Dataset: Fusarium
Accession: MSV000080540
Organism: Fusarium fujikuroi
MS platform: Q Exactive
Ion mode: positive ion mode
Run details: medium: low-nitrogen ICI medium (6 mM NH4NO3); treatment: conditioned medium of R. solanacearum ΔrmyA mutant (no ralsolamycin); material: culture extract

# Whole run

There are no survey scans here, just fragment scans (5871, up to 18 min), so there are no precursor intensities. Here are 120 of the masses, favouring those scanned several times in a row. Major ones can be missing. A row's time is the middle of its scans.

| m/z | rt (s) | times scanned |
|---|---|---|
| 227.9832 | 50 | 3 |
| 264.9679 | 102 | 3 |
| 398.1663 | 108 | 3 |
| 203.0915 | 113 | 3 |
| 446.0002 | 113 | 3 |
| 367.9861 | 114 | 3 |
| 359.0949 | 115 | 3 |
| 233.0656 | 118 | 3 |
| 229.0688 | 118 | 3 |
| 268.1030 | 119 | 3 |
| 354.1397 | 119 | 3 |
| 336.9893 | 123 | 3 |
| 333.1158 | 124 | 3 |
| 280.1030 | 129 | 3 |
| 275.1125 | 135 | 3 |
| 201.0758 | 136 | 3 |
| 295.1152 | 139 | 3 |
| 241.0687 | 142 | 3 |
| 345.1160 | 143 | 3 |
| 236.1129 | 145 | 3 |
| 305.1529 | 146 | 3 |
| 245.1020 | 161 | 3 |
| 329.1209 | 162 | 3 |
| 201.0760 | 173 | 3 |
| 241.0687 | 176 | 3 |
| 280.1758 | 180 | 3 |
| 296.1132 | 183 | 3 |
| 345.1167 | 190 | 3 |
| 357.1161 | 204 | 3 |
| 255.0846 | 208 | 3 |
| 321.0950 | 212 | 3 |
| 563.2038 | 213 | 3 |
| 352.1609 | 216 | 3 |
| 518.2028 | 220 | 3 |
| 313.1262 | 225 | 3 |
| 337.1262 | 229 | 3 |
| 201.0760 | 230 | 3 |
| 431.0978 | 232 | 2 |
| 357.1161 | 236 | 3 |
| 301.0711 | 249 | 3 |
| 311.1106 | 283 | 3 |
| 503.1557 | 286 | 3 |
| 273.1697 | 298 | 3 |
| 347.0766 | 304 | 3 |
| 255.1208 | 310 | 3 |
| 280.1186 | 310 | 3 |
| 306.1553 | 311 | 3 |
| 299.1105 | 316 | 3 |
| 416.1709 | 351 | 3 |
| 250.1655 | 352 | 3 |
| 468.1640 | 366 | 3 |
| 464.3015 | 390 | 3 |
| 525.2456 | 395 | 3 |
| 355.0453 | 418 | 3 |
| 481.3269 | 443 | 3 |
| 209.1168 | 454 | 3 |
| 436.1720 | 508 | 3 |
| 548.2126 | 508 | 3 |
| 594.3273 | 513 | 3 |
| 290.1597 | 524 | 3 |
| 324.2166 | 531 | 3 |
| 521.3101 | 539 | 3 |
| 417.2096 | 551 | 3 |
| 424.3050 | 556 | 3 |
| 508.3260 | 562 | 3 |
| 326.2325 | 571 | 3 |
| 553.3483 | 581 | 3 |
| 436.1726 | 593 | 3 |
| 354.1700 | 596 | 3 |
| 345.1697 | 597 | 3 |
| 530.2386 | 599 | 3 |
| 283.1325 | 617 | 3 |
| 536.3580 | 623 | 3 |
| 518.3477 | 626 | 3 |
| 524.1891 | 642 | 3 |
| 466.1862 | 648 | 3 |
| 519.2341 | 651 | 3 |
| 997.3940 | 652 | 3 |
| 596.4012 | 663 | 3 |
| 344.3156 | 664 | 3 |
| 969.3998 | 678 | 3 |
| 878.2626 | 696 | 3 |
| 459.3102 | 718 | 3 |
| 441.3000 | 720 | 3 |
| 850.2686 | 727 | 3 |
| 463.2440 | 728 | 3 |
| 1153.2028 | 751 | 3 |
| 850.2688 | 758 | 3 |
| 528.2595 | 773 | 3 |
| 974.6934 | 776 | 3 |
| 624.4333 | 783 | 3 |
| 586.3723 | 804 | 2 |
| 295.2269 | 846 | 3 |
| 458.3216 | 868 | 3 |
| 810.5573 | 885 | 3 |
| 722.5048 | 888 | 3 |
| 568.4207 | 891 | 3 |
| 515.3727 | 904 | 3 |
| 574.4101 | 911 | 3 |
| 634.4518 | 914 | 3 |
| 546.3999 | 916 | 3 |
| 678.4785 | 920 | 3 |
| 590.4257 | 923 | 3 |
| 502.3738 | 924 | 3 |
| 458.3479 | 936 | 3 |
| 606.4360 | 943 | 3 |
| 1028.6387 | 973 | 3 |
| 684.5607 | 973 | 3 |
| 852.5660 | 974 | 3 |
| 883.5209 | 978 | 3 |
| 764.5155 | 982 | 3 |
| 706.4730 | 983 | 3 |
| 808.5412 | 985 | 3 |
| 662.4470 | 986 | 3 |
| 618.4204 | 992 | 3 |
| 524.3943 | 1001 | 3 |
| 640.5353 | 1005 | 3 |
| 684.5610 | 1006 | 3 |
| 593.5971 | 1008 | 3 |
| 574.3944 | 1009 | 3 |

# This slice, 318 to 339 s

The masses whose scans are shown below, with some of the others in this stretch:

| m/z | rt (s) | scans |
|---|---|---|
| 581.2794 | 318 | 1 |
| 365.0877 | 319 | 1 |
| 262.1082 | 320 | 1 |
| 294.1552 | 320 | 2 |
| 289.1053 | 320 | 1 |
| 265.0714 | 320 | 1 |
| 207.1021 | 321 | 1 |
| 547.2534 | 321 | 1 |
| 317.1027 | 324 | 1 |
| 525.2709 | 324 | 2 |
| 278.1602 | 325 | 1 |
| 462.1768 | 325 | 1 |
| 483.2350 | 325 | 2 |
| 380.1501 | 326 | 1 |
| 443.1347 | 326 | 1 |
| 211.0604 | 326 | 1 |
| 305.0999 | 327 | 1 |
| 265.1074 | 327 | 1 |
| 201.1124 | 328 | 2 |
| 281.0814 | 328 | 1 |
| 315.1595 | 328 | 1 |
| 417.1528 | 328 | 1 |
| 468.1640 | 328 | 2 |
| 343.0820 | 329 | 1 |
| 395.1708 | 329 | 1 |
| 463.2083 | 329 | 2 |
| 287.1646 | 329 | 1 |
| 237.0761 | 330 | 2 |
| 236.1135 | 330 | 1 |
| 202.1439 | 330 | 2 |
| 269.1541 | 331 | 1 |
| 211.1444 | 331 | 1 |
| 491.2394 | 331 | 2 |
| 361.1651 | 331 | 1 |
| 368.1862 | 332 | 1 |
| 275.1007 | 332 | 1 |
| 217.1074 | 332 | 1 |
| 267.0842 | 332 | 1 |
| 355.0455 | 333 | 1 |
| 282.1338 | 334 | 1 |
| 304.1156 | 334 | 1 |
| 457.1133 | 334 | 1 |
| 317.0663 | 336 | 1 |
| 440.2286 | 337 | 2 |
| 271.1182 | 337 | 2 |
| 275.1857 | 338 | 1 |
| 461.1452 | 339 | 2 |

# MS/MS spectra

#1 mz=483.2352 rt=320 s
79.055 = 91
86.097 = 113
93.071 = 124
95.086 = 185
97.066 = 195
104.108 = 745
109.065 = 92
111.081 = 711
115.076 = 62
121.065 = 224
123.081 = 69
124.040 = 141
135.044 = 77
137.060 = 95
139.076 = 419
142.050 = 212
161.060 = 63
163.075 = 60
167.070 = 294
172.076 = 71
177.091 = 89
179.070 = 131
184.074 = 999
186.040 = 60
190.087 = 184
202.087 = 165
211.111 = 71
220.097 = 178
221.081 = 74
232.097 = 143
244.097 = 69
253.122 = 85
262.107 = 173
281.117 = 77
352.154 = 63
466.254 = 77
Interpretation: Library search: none. No formula scored well. Small ions: 142.050 C6H8NO3+, 124.040 C6H6NO2+, 123.081 C8H11O+, 121.065 C8H9O+, 115.076 C6H11O2+, 111.081 C7H11O+, 109.065 C7H9O+, 104.108 C5H14NO+, 97.066 C6H9O+, 95.086 C7H11+, 93.071 C7H9+, 86.097 C5H12N+, 79.055 C6H7+. Possible markers: 104.108 (choline).

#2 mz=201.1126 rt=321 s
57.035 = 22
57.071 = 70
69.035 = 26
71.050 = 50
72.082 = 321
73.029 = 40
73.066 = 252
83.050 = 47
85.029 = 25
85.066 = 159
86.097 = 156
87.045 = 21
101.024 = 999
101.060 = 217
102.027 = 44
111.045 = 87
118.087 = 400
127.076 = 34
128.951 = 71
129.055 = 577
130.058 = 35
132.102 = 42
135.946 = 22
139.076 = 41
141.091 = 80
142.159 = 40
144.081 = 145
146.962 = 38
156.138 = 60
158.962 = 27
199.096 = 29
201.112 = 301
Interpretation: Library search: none. No formula scored well. Small ions: 144.081 C10H10N+, 129.055 C6H9O3+, 111.045 C6H7O2+, 101.060 C5H9O2+, 101.024 C4H5O3+, 85.066 C5H9O+, 73.066 C4H9O+, 72.082 C4H10N+.

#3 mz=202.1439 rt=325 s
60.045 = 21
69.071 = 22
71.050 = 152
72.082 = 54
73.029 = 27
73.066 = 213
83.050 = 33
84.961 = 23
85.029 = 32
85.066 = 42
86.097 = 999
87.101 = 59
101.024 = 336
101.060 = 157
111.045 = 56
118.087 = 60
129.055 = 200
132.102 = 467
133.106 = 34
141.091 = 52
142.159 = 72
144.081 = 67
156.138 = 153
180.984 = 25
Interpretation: C10H20NO3+; most likely C10H19NO3 as [M+H]+. No structure assigned. Estimated probability 0.90.
Fragment ions: m/z 71.050 C4H7O+ loss of C6H13NO2 | m/z 72.082 C4H10N+ loss of C6H10O3 | m/z 73.066 C4H9O+ loss of C6H11NO2 | m/z 85.066 C5H9O+ loss of C5H11NO2 | m/z 86.097 C5H12N+ loss of C5H8O3 | m/z 101.024 C4H5O3+ loss of C6H15N | m/z 101.060 C5H9O2+ loss of C5H11NO | m/z 111.045 C6H7O2+ | m/z 118.087 C5H12NO2+ loss of C5H8O | m/z 129.055 C6H9O3+ loss of C4H11N | m/z 132.102 C6H14NO2+ loss of C4H6O | m/z 141.091 C8H13O2+ loss of C2H7NO | m/z 156.138 C9H18NO+ loss of CH2O2

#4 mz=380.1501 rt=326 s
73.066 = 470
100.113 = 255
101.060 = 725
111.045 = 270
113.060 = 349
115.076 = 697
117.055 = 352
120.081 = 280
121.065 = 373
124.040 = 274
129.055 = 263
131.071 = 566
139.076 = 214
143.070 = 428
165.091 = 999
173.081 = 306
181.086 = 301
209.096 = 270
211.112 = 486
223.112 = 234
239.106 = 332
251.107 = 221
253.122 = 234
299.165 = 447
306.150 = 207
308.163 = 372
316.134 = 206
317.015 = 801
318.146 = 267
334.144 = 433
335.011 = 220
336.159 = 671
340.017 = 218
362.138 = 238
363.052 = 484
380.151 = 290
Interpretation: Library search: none. No formula scored well. Mass differences fit C2H2O3 to 306.150. Small ions: 131.071 C6H11O3+, 129.055 C6H9O3+, 124.040 C6H6NO2+, 120.081 C8H10N+, 117.055 C5H9O3+, 115.076 C6H11O2+, 113.060 C6H9O2+, 111.045 C6H7O2+, 101.060 C5H9O2+, 100.113 C6H14N+, 73.066 C4H9O+. Possible markers: 120.081 (phenylalanine immonium).

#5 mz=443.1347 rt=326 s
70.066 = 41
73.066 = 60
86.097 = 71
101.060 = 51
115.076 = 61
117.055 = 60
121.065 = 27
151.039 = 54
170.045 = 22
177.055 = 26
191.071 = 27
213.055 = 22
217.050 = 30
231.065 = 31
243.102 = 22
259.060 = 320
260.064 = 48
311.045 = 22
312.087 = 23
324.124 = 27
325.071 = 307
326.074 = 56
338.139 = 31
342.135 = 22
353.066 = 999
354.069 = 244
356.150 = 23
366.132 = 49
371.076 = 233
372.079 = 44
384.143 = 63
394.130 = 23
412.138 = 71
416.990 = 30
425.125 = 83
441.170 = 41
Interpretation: Ion C17H16FN10O4+; neutral C17H15FN10O4, RDBE 15; structure open.
Fragment ions: m/z 70.066 C4H8N+ | m/z 73.066 C4H9O+ | m/z 101.060 C5H9O2+ | m/z 115.076 C6H11O2+ | m/z 117.055 C5H9O3+ | m/z 151.039 C8H7O3+ | m/z 353.066 C13H6FN10O2+ loss of C4H10O2 | m/z 371.076 C13H8FN10O3+ loss of C4H8O | m/z 425.125 C17H14FN10O3+ loss of H2O

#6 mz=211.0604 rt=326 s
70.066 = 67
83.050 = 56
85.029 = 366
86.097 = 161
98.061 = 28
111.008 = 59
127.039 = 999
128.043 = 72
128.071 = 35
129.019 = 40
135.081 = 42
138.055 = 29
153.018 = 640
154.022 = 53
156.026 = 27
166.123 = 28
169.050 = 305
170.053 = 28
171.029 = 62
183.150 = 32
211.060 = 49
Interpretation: Level 4: C10H11O5+.
Fragment ions: m/z 83.050 C5H7O+ loss of C5H4O4 | m/z 85.029 C4H5O2+ loss of C6H6O3 | m/z 111.008 C5H3O3+ loss of C5H8O2 | m/z 127.039 C6H7O3+ loss of C4H4O2 | m/z 129.019 C5H5O4+ loss of C5H6O | m/z 153.018 C7H5O4+ loss of C3H6O | m/z 169.050 C8H9O4+ loss of C2H2O | m/z 171.029 C7H7O5+ loss of C3H4 | m/z 211.060 precursor

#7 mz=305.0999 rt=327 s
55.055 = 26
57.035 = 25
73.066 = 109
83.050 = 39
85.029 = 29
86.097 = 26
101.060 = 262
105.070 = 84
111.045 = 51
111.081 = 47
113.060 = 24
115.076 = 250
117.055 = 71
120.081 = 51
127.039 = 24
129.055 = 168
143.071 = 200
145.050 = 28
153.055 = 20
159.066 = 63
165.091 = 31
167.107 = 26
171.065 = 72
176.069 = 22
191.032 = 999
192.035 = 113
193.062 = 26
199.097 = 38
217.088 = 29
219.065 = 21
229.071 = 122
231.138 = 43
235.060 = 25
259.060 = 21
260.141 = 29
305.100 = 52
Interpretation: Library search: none. Candidate ion formulas, none certain: C11H22KO7+, score 0.13. Small ions: 129.055 C6H9O3+, 120.081 C8H10N+, 117.055 C5H9O3+, 115.076 C6H11O2+, 111.045 C6H7O2+, 105.070 C8H9+, 101.060 C5H9O2+, 73.066 C4H9O+.

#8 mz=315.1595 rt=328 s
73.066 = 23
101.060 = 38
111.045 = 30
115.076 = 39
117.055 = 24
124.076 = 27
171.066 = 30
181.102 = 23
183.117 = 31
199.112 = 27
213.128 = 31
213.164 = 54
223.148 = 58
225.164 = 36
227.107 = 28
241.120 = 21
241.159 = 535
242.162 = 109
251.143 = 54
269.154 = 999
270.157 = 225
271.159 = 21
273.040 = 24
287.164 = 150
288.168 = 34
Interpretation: Composition C19H23O4+; not identified further. Estimated probability 1.00.
Fragment ions: m/z 213.164 C16H21+ loss of C3H2O4 | m/z 223.148 C17H19+ loss of C2H4O4 | m/z 241.159 C17H21O+ loss of C2H2O3 | m/z 251.143 C18H19O+ loss of CH2O2 + H2O | m/z 269.154 C18H21O2+ loss of CH2O2 | m/z 287.164 C18H23O3+ loss of CO

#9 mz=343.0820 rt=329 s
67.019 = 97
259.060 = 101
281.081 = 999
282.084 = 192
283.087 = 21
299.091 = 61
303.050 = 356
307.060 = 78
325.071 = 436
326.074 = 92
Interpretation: Tentative composition C18H15O7+. Estimated probability 0.59.
Fragment ions: m/z 67.019 C4H3O+ | m/z 259.060 C14H11O5+ loss of C4H4O2 | m/z 281.081 C17H13O4+ loss of CH2O3 | m/z 299.091 C17H15O5+ loss of CO2 | m/z 303.050 C15H11O7+ loss of C3H4 | m/z 307.060 C18H11O5+ loss of 2 H2O | m/z 325.071 C18H13O6+ loss of H2O

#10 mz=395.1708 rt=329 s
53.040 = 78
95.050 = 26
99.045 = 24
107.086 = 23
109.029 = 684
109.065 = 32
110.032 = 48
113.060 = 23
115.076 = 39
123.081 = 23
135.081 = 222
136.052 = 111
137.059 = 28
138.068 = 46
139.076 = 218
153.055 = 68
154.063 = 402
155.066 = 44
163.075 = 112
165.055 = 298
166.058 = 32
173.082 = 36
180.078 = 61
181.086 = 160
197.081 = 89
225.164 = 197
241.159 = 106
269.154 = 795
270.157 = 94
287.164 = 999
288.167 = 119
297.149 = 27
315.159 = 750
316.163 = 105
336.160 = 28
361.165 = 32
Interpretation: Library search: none. Candidate ion formulas, none certain: C20H27O8+, score 0.54; C21H23N4O4+, score 0.20. Top candidate: [M+H]+ of C20H26O8. If C20H27O8+: assigned product ions: 315.159 C19H23O4+, 287.164 C18H23O3+, 269.154 C18H21O2+, 241.159 C17H21O+, 225.164 C17H21+, 197.081 C10H13O4+, 181.086 C10H13O3+, 165.055 C9H9O3+, 163.075 C10H11O2+, 153.055 C8H9O3+, 139.076 C8H11O2+, 135.081 C9H11O+, 109.029 C6H5O2+, 53.040 C4H5+.

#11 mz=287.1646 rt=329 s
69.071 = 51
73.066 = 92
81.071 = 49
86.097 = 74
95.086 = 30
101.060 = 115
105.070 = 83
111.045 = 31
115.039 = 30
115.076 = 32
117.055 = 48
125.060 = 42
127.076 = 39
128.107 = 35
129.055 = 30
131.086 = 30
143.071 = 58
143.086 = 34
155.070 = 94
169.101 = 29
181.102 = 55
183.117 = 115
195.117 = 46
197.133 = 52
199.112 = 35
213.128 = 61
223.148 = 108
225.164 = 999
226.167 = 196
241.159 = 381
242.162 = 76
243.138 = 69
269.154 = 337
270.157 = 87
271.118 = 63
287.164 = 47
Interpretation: Composition C18H23O3+; not identified further. Estimated probability 0.99.
Fragment ions: m/z 69.071 C5H9+ | m/z 73.066 C4H9O+ | m/z 81.071 C6H9+ | m/z 101.060 C5H9O2+ loss of C13H14O | m/z 105.070 C8H9+ loss of C10H14O3 | m/z 117.055 C5H9O3+ loss of C13H14 | m/z 125.060 C7H9O2+ loss of C11H14O | m/z 143.071 C7H11O3+ loss of C11H12 | m/z 155.070 C8H11O3+ loss of C10H12 | m/z 181.102 C14H13+ loss of C4H10O3 | m/z 183.117 C14H15+ loss of C4H8O3 | m/z 195.117 C15H15+ loss of C3H8O3 | m/z 197.133 C15H17+ loss of C3H6O3 | m/z 213.128 C15H17O+ loss of C3H6O2 | m/z 223.148 C17H19+ loss of CH2O2 + H2O | m/z 225.164 C17H21+ loss of CH2O3 | m/z 241.159 C17H21O+ loss of CH2O2 | m/z 243.138 C16H19O2+ loss of C2H4O | m/z 269.154 C18H21O2+ loss of H2O | m/z 287.164 precursor

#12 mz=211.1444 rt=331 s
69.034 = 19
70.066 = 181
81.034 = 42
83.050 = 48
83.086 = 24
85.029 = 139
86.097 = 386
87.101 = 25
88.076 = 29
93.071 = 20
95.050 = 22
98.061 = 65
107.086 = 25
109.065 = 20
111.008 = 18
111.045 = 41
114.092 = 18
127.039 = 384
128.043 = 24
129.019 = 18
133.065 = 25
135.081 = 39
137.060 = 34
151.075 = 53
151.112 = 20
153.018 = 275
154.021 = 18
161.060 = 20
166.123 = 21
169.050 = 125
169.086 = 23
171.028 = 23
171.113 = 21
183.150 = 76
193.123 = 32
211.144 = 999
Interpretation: Composition C11H19N2O2+; not identified further. Estimated probability 0.92. Likely class: Carboxylic acids and derivatives.
Fragment ions: m/z 69.034 C4H5O+ loss of C7H14N2O | m/z 70.066 C4H8N+ loss of C7H11NO2 | m/z 81.034 C5H5O+ loss of C6H14N2O | m/z 83.050 C5H7O+ loss of C6H12N2O | m/z 83.086 C6H11+ loss of C5H8N2O2 | m/z 85.029 C4H5O2+ loss of C7H14N2 | m/z 86.097 C5H12N+ loss of C6H7NO2 | m/z 88.076 C4H10NO+ loss of C7H9NO | m/z 93.071 C7H9+ loss of C4H10N2O2 | m/z 95.050 C6H7O+ loss of C5H12N2O | m/z 98.061 C5H8NO+ loss of C6H11NO | m/z 107.086 C8H11+ loss of C3H8N2O2 | m/z 109.065 C7H9O+ loss of C4H10N2O | m/z 111.045 C6H7O2+ loss of C5H12N2 | m/z 114.092 C6H12NO+ loss of C5H7NO | m/z 133.065 C9H9O+ | m/z 135.081 C9H11O+ loss of C2H8N2O | m/z 137.060 C8H9O2+ loss of C3H10N2 | m/z 151.075 C9H11O2+ loss of C2H8N2 | m/z 151.112 C10H15O+ loss of CH4N2O | m/z 166.123 C10H16NO+ loss of CH3NO | m/z 171.113 C8H15N2O2+ loss of C3H4 | m/z 183.150 C10H19N2O+ loss of CO | m/z 211.144 precursor

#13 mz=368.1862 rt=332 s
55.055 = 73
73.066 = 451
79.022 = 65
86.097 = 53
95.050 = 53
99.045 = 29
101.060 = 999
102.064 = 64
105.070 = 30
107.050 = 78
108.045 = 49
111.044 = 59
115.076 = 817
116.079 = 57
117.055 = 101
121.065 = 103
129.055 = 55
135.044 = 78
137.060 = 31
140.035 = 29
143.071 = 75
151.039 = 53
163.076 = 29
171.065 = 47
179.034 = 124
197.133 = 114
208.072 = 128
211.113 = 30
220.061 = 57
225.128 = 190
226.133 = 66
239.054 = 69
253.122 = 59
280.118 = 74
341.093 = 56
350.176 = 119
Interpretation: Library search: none. No formula scored well. Mass differences fit H2O to 350.176. Small ions: 143.071 C7H11O3+, 129.055 C6H9O3+, 121.065 C8H9O+, 117.055 C5H9O3+, 115.076 C6H11O2+, 111.044 C6H7O2+, 107.050 C7H7O+, 101.060 C5H9O2+, 95.050 C6H7O+, 86.097 C5H12N+.

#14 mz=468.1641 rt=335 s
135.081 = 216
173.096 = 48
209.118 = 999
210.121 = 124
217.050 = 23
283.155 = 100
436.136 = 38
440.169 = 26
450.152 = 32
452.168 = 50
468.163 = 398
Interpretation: Tentative composition C23H27NNaO8+. Another ion of the same compound would help confirm this. Estimated probability 0.72.
Fragment ions: m/z 135.081 C9H11O+ | m/z 173.096 C12H13O+ | m/z 209.118 C12H17O3+ | m/z 283.155 C15H23O5+ loss of C8H4NNaO3 | m/z 468.163 precursor

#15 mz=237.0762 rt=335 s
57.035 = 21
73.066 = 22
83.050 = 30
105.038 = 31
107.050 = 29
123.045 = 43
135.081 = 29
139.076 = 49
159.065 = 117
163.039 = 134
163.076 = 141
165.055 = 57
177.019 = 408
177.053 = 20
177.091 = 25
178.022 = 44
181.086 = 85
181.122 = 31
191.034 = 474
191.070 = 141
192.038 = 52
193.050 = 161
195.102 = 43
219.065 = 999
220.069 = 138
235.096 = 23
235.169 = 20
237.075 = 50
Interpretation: Tentatively Orthosporin, CC(O)Cc1cc2cc(O)cc(O)c2c(=O)o1 or a related isomer (C12H12O5, [M+H]+). Estimated probability 0.50.
Structure candidates for C12H12O5 [M+H]+, most likely first: Orthosporin, CC(O)Cc1cc2cc(O)cc(O)c2c(=O)o1, p=0.26 | other, p=0.74
Fragment ions: m/z 123.045 C7H7O2+ loss of C5H6O3 | m/z 139.076 C8H11O2+ loss of C4H2O3 | m/z 163.039 C9H7O3+ loss of C3H6O2 | m/z 163.076 C10H11O2+ loss of C2H2O3 | m/z 165.055 C9H9O3+ loss of C3H4O2 | m/z 177.019 C9H5O4+ loss of C3H8O | m/z 181.086 C10H13O3+ loss of C2O2 | m/z 191.034 C10H7O4+ loss of C2H6O | m/z 191.070 C11H11O3+ loss of CH2O2 | m/z 193.050 C10H9O4+ loss of C2H4O | m/z 219.065 C12H11O4+ loss of H2O | m/z 237.075 precursor

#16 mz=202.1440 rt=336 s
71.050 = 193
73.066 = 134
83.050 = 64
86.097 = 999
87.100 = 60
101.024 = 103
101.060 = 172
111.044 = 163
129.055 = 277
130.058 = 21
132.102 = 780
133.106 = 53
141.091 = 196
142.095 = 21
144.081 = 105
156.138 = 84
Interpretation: C10H20NO3+; most likely C10H19NO3 as [M+H]+. No structure assigned. Estimated probability 0.94. Likely class: Carboxylic acids and derivatives.
Fragment ions: m/z 71.050 C4H7O+ loss of C6H13NO2 | m/z 73.066 C4H9O+ loss of C6H11NO2 | m/z 83.050 C5H7O+ loss of C5H13NO2 | m/z 86.097 C5H12N+ loss of C5H8O3 | m/z 101.024 C4H5O3+ loss of C6H15N | m/z 101.060 C5H9O2+ loss of C5H11NO | m/z 111.044 C6H7O2+ | m/z 129.055 C6H9O3+ loss of C4H11N | m/z 132.102 C6H14NO2+ loss of C4H6O | m/z 141.091 C8H13O2+ loss of C2H7NO | m/z 156.138 C9H18NO+ loss of CH2O2

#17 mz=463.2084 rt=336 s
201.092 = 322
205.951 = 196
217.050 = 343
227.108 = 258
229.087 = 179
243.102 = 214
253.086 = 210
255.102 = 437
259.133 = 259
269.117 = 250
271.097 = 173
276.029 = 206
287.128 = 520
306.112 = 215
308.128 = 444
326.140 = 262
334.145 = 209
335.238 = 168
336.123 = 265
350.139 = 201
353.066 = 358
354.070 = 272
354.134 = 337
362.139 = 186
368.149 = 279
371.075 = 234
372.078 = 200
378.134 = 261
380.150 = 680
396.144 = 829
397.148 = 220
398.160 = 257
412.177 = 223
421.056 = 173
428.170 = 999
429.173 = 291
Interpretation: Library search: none. Candidate ion formulas, none certain: C23H31N2O8+, score 0.10.

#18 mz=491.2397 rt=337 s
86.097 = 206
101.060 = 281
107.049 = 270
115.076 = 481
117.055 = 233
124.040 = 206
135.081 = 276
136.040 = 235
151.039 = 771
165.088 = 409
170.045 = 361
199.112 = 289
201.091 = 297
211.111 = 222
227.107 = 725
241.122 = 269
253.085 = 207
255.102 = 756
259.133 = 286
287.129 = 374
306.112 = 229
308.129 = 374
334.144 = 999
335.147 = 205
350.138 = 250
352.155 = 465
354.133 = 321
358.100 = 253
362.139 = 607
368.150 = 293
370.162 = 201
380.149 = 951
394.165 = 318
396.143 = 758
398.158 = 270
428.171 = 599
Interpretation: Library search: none. No formula scored well. Small ions: 135.081 C9H11O+, 124.040 C6H6NO2+, 117.055 C5H9O3+, 115.076 C6H11O2+, 107.049 C7H7O+, 101.060 C5H9O2+, 86.097 C5H12N+. Possible markers: 86.097 (leucine or isoleucine immonium).

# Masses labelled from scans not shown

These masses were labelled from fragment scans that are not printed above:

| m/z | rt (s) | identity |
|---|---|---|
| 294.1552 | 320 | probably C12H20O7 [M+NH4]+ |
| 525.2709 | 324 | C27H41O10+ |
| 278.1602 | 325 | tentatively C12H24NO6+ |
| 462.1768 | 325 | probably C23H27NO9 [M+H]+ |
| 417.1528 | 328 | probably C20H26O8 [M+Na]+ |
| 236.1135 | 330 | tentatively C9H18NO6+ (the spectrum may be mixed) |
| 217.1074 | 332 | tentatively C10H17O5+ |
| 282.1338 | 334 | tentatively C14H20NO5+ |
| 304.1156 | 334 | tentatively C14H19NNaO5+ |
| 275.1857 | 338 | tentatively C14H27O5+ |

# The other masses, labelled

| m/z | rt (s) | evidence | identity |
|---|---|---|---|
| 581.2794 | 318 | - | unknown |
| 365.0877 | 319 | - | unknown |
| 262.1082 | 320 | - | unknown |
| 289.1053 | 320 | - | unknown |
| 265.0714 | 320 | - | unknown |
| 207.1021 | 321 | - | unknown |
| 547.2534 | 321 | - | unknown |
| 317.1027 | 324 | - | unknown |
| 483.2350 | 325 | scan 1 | unknown |
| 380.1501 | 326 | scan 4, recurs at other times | unknown (perhaps background, or a peak's tail) |
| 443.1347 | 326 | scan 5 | C17H16FN10O4+ |
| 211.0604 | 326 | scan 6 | C10H11O5+ |
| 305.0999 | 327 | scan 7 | unknown |
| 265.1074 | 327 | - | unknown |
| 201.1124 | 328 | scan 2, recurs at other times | unknown (perhaps background, or a peak's tail) |
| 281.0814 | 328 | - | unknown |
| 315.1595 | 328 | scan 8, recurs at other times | C19H23O4+ (perhaps background, or a peak's tail) |
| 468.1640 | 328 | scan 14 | tentatively C23H27NNaO8+ |
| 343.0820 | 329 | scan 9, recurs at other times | tentatively C18H15O7+ (perhaps background, or a peak's tail) |
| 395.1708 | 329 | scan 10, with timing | probably [M+H]+ of the molecule that gives 417.1528 (C20H26O8) |
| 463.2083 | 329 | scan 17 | unknown |
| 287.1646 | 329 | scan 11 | C18H23O3+ |
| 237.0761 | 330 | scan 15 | tentatively Orthosporin or an isomer, C12H12O5 [M+H]+ |
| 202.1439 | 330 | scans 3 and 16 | probably C10H19NO3 [M+H]+ |
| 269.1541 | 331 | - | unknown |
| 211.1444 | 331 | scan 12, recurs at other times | C11H19N2O2+ (perhaps background, or a peak's tail) |
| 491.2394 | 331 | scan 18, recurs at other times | unknown (perhaps background, or a peak's tail) |
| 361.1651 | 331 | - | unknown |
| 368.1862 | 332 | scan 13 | unknown |
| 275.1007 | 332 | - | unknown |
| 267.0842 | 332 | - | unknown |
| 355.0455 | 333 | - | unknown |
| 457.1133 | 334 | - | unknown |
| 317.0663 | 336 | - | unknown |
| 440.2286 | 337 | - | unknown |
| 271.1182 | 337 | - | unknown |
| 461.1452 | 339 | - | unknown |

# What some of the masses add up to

- At 328 s, 2 masses probably come from one molecule, C20H26O8: 417.1528 [M+Na]+ and 395.1708 [M+H]+.